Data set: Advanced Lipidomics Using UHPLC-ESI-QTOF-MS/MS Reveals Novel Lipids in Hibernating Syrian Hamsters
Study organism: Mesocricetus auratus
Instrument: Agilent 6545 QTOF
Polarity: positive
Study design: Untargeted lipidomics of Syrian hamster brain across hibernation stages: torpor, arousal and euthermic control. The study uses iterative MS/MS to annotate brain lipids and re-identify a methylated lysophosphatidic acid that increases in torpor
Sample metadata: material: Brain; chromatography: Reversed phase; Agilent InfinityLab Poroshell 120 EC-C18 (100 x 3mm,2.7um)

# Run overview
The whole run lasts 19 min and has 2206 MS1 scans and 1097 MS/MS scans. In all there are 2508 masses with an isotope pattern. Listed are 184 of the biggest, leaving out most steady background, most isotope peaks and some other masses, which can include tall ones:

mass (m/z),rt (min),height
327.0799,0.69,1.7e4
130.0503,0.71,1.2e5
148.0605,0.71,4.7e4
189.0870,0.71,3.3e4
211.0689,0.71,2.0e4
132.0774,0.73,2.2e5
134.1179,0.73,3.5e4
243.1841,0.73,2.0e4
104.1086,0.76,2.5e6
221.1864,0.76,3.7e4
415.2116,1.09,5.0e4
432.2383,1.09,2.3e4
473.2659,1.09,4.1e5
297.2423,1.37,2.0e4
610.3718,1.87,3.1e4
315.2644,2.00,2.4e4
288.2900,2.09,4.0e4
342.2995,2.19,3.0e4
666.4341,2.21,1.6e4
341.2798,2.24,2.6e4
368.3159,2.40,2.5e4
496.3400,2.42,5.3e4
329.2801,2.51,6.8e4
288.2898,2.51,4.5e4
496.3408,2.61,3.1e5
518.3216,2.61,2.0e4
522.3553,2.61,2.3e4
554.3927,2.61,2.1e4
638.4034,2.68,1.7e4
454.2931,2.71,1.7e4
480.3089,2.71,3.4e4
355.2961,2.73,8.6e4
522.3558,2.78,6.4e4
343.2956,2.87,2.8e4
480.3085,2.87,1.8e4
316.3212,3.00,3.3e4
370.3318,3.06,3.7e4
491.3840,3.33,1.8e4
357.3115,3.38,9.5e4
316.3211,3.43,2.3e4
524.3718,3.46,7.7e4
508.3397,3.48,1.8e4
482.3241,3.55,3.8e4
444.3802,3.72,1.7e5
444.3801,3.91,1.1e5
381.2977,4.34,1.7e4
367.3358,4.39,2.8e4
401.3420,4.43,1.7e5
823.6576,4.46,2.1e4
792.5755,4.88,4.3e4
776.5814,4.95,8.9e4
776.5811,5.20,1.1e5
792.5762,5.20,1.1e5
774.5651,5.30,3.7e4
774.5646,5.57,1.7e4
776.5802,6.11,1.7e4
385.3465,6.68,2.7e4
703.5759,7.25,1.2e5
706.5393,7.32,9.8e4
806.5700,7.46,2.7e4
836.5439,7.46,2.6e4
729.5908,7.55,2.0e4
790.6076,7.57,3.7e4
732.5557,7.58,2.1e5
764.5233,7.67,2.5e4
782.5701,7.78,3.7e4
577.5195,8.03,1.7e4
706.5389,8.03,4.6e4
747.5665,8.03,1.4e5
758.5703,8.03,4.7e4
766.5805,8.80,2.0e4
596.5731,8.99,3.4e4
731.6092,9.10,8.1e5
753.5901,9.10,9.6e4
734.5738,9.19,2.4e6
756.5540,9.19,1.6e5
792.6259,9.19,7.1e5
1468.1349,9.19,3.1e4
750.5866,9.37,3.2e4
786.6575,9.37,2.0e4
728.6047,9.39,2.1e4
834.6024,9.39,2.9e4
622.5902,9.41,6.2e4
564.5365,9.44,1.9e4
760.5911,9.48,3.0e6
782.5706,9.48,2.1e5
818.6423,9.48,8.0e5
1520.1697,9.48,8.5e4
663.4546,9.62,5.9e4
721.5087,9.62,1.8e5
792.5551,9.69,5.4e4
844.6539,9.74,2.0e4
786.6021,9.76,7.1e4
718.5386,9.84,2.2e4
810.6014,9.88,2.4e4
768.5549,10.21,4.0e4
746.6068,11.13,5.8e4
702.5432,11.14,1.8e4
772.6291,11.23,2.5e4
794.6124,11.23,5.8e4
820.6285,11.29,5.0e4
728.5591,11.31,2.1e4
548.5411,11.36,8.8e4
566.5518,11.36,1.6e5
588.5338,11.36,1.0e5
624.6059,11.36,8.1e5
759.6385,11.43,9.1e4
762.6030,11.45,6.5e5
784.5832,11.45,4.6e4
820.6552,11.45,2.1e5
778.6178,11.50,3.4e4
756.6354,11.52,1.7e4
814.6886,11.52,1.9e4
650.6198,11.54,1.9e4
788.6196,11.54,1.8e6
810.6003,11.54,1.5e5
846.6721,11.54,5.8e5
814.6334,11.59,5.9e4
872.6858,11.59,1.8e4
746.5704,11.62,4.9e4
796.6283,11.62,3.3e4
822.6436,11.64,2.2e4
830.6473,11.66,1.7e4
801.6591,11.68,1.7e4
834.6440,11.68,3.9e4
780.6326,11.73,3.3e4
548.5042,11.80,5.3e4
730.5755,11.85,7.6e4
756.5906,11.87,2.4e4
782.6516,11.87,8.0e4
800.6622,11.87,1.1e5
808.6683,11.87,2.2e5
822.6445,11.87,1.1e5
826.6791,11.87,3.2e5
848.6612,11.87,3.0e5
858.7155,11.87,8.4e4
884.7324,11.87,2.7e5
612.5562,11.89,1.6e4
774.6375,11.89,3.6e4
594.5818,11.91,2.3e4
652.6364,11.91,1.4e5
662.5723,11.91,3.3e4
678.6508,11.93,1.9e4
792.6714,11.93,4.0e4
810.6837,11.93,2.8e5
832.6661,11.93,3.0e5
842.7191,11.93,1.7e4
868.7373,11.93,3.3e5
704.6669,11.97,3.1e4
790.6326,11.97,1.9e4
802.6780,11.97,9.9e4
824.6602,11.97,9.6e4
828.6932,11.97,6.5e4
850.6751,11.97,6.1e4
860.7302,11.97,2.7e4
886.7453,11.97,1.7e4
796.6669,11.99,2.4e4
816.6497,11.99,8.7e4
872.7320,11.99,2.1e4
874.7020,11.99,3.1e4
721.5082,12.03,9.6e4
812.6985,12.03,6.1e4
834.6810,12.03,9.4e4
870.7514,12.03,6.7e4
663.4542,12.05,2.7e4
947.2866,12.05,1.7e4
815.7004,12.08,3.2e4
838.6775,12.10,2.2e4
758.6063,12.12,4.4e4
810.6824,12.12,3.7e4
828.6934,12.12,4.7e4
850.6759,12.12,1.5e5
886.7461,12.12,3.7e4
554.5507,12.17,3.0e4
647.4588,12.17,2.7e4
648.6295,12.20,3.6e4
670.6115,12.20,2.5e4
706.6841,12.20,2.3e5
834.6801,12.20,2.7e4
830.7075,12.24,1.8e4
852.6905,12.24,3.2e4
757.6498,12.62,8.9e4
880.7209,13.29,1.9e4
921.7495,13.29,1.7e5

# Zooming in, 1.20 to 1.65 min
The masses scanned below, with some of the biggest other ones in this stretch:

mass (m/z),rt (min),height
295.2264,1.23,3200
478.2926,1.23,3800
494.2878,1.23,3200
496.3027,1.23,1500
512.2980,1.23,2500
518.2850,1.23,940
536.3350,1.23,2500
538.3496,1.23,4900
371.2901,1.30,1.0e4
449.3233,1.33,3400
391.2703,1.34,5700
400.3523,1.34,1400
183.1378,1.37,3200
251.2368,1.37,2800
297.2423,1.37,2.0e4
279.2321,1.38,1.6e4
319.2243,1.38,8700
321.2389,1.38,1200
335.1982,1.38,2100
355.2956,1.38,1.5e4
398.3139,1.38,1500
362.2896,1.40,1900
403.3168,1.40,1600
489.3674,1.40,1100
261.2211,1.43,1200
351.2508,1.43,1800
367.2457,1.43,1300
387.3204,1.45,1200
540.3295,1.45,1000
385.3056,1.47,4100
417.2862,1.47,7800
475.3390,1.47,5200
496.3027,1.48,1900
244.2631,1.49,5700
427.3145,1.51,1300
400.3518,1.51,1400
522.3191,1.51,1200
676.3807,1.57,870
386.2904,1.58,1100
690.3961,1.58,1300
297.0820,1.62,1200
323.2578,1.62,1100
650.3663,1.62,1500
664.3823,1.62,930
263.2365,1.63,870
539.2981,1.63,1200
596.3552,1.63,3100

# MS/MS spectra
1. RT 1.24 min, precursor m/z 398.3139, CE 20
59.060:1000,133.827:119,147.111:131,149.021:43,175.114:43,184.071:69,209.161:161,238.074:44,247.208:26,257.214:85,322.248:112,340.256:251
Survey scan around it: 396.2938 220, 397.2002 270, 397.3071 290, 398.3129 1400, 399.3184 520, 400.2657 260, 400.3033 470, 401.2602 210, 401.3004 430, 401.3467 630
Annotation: By mass alone: 147.111 C6H15N2O2+, 59.060 C2H7N2+. Tentative formulas, best first: C20H40N5O3+, score 0.26. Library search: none.

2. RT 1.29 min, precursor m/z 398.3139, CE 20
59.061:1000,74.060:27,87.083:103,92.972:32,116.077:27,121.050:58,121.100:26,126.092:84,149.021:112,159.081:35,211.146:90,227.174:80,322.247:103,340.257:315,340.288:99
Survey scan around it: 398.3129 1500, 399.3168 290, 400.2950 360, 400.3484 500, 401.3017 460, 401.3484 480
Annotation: By mass alone: 59.061 C2H7N2+. Tentative formulas, best first: C20H40N5O3+, score 0.42. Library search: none.

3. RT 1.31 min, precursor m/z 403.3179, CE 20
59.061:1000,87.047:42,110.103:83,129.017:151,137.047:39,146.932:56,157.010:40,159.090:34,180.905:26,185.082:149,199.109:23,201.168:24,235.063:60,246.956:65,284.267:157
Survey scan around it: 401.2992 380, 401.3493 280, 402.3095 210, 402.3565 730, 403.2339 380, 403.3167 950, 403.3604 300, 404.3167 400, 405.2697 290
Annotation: By mass alone: 59.061 C2H7N2+. Tentative formulas, best first: C21H43N2O5+, score 0.16. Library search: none.

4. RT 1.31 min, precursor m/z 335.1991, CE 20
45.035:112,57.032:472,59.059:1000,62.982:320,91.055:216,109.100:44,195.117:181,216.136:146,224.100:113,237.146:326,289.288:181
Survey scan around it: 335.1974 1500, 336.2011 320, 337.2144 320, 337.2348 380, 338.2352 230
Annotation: By mass alone: 59.059 C2H7N2+, 57.032 C3H5O+, 45.035 C2H5O+. No confident formula. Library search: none.

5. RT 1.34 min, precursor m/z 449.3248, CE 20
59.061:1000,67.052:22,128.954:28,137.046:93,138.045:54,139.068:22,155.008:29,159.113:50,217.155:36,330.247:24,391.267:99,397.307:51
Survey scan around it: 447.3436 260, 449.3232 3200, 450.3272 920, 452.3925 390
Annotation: By mass alone: 59.061 C2H7N2+. Tentative formulas, best first: C23H41N6O3+, score 0.09. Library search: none.

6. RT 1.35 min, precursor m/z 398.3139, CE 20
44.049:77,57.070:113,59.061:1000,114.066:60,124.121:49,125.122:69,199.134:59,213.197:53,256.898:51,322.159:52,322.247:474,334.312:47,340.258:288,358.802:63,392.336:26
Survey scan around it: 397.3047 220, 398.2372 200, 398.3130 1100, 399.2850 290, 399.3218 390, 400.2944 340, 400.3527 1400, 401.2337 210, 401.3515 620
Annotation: By mass alone: 59.061 C2H7N2+, 57.070 C4H9+, 44.049 C2H6N+. Tentative formulas, best first: C20H40N5O3+, score 0.17. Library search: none.

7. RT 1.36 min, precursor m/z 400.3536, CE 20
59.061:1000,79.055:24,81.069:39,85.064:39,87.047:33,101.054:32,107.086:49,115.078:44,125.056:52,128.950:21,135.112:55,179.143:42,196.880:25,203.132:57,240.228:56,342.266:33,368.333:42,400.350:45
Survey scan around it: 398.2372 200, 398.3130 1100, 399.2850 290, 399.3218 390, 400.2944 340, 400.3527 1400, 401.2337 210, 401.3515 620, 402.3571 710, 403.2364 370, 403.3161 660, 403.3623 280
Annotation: By mass alone: 59.061 C2H7N2+. Tentative formulas, best first: C22H46N3O3+, score 0.10. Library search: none.

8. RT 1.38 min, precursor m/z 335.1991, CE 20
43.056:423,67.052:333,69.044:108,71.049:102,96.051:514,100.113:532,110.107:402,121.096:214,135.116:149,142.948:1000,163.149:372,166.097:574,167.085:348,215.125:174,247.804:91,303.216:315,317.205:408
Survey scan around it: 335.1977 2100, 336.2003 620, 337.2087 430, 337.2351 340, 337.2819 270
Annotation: By mass alone: 163.149 C12H19+, 121.096 C4H13N2O2+, 100.113 C6H14N+, 69.044 C3H5N2+, 43.056 C3H7+. No confident formula. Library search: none.

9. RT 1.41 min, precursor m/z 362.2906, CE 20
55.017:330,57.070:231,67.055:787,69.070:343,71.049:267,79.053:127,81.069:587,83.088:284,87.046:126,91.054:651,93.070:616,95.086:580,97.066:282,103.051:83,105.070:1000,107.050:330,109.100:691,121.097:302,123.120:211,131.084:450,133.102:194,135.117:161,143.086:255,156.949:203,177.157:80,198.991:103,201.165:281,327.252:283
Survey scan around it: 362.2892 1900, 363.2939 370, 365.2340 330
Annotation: Neutral losses: H2O + NH3 to 327.252. Best ion formula, uncertain: C19H40NO5+. (p = 0.80)

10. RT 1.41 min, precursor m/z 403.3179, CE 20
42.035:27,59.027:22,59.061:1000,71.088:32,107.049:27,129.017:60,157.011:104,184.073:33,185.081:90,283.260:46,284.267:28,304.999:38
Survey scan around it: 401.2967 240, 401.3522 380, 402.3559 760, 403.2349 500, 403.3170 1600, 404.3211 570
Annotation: Best ion formula, uncertain: C21H43N2O5+. This ion alone may not settle the call. (p = 0.77)

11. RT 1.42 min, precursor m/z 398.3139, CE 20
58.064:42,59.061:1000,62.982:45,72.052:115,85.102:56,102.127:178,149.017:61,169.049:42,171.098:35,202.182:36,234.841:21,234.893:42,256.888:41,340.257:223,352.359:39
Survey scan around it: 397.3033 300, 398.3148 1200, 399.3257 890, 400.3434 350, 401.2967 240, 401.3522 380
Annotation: By mass alone: 102.127 C6H16N+, 85.102 C6H13+, 59.061 C2H7N2+. No confident formula. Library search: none.

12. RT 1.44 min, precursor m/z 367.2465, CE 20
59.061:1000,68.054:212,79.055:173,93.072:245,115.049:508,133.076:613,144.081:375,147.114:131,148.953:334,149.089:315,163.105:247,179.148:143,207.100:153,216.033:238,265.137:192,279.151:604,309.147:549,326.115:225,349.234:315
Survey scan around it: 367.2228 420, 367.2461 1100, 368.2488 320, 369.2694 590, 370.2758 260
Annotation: Neutral losses: H2O to 349.234. Best ion formula, uncertain: C19H36NaO5+. This ion alone may not settle the call. Much of the strong signal is not assigned to this ion.

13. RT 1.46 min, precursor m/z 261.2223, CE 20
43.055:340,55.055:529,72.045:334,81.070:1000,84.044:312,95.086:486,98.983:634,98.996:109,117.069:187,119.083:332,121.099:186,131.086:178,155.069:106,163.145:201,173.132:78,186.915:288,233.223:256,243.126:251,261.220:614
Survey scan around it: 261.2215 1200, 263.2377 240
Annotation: By mass alone: 55.055 C4H7+, 43.055 C3H7+. No confident formula. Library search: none.

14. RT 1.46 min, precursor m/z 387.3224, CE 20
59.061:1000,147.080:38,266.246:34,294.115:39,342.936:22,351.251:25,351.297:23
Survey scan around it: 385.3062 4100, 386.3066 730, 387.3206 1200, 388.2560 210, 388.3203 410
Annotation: By mass alone: 59.061 C2H7N2+. Tentative formulas, best first: C21H43N2O4+, score 0.68. If right, neutral C21H42N2O4, [M+H]+. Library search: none.

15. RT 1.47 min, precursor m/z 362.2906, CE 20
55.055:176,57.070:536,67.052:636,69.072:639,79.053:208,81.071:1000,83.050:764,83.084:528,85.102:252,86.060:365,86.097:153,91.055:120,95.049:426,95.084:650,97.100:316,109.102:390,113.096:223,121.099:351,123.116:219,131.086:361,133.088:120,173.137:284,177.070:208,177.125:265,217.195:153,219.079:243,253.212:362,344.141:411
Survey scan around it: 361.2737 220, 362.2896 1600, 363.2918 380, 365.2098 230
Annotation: Best ion formula, uncertain: C19H40NO5+. (p = 0.57)

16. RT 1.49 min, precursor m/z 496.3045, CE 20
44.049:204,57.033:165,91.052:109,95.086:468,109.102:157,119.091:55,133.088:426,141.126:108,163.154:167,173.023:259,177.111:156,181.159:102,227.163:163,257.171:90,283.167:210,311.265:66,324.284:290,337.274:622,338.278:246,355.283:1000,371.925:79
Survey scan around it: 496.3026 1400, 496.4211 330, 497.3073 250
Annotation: Neutral losses: C2H8NO4P to 355.283. Probably PE 18:0, C23H46NO8P, as [M+H]+. (p = 0.74)

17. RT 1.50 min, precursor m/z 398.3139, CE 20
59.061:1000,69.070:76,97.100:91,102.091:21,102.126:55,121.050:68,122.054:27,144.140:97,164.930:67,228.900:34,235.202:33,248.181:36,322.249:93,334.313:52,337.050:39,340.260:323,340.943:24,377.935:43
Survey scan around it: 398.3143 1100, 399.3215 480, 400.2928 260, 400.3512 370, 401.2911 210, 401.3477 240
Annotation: By mass alone: 144.140 C8H18NO+, 102.126 C6H16N+, 97.100 C7H13+, 69.070 C5H9+, 59.061 C2H7N2+. No confident formula. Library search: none.

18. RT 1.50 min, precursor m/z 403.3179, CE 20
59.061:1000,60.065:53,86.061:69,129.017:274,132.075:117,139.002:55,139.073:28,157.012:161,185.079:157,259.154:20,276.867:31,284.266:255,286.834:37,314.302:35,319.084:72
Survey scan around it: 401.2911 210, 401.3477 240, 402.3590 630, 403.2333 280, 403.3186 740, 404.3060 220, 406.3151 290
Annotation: By mass alone: 86.061 C4H8NO+, 59.061 C2H7N2+. Tentative formulas, best first: C21H43N2O5+, score 0.22. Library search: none.

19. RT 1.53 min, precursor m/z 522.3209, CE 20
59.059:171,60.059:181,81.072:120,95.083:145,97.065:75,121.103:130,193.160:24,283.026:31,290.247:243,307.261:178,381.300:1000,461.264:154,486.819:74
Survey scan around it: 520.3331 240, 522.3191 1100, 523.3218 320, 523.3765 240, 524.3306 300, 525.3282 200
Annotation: Neutral losses: C2H8NO4P to 381.300. Assigned ions: 381.300 C23H41O4+, 307.261 C20H35O2+, 290.247 C19H32NO+. Likely formula C25H48NO8P ([M+H]+, ion C25H49NO8P+). (p = 0.74)

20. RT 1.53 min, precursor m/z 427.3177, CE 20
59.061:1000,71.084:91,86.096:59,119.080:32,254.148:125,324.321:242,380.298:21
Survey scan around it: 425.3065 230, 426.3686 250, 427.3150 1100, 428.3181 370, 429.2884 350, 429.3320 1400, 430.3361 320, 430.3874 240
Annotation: By mass alone: 86.096 C5H12N+, 71.084 C5H11+, 59.061 C2H7N2+. No confident formula. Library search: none.

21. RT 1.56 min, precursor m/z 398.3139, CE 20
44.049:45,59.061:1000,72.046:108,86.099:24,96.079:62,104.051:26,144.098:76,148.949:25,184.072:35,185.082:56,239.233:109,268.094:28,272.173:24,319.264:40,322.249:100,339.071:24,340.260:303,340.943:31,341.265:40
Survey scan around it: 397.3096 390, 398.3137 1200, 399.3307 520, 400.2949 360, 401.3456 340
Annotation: By mass alone: 72.046 C3H6NO+, 59.061 C2H7N2+. Tentative formulas, best first: C20H40N5O3+, score 0.18. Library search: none.

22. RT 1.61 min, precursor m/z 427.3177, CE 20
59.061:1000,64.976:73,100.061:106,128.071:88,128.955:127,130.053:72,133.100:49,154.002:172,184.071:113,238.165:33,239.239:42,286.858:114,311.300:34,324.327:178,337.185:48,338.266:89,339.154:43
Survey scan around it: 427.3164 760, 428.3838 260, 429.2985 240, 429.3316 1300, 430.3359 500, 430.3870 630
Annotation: By mass alone: 59.061 C2H7N2+. Tentative formulas, best first: C23H43N2O5+, score 0.18. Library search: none.

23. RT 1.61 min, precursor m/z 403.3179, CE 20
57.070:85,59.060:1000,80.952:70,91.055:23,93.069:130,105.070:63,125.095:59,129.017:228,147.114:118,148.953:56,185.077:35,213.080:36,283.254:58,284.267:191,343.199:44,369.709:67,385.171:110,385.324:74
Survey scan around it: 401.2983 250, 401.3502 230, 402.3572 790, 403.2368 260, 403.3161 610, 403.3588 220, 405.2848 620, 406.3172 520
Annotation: By mass alone: 59.060 C2H7N2+, 57.070 C4H9+. Tentative formulas, best first: C21H43N2O5+, score 0.23. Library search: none.

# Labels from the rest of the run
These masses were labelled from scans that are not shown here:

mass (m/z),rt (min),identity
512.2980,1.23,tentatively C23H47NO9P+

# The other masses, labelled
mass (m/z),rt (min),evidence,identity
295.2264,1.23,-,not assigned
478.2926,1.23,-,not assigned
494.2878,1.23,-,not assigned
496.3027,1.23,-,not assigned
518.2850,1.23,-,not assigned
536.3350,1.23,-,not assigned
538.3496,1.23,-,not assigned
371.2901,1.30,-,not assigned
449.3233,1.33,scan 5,not assigned
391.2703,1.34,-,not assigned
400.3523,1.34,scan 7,not assigned
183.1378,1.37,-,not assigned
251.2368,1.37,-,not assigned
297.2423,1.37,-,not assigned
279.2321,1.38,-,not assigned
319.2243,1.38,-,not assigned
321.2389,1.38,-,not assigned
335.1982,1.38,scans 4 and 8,not assigned
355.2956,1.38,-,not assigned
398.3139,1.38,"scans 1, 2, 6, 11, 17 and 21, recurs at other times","not assigned (perhaps background, or a peak's tail)"
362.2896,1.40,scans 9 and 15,tentatively C19H40NO5+
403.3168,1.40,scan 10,tentatively C21H43N2O5+
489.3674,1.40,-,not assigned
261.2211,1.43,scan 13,not assigned
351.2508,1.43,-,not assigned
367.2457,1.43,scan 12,tentatively C19H36NaO5+ (the spectrum may be mixed)
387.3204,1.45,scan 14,not assigned
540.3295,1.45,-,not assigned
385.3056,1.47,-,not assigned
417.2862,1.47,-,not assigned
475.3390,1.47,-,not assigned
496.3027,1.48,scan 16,"likely PE 18:0, C23H46NO8P [M+H]+"
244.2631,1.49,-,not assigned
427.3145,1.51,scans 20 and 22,not assigned
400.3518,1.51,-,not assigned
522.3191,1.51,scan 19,probably C25H48NO8P [M+H]+
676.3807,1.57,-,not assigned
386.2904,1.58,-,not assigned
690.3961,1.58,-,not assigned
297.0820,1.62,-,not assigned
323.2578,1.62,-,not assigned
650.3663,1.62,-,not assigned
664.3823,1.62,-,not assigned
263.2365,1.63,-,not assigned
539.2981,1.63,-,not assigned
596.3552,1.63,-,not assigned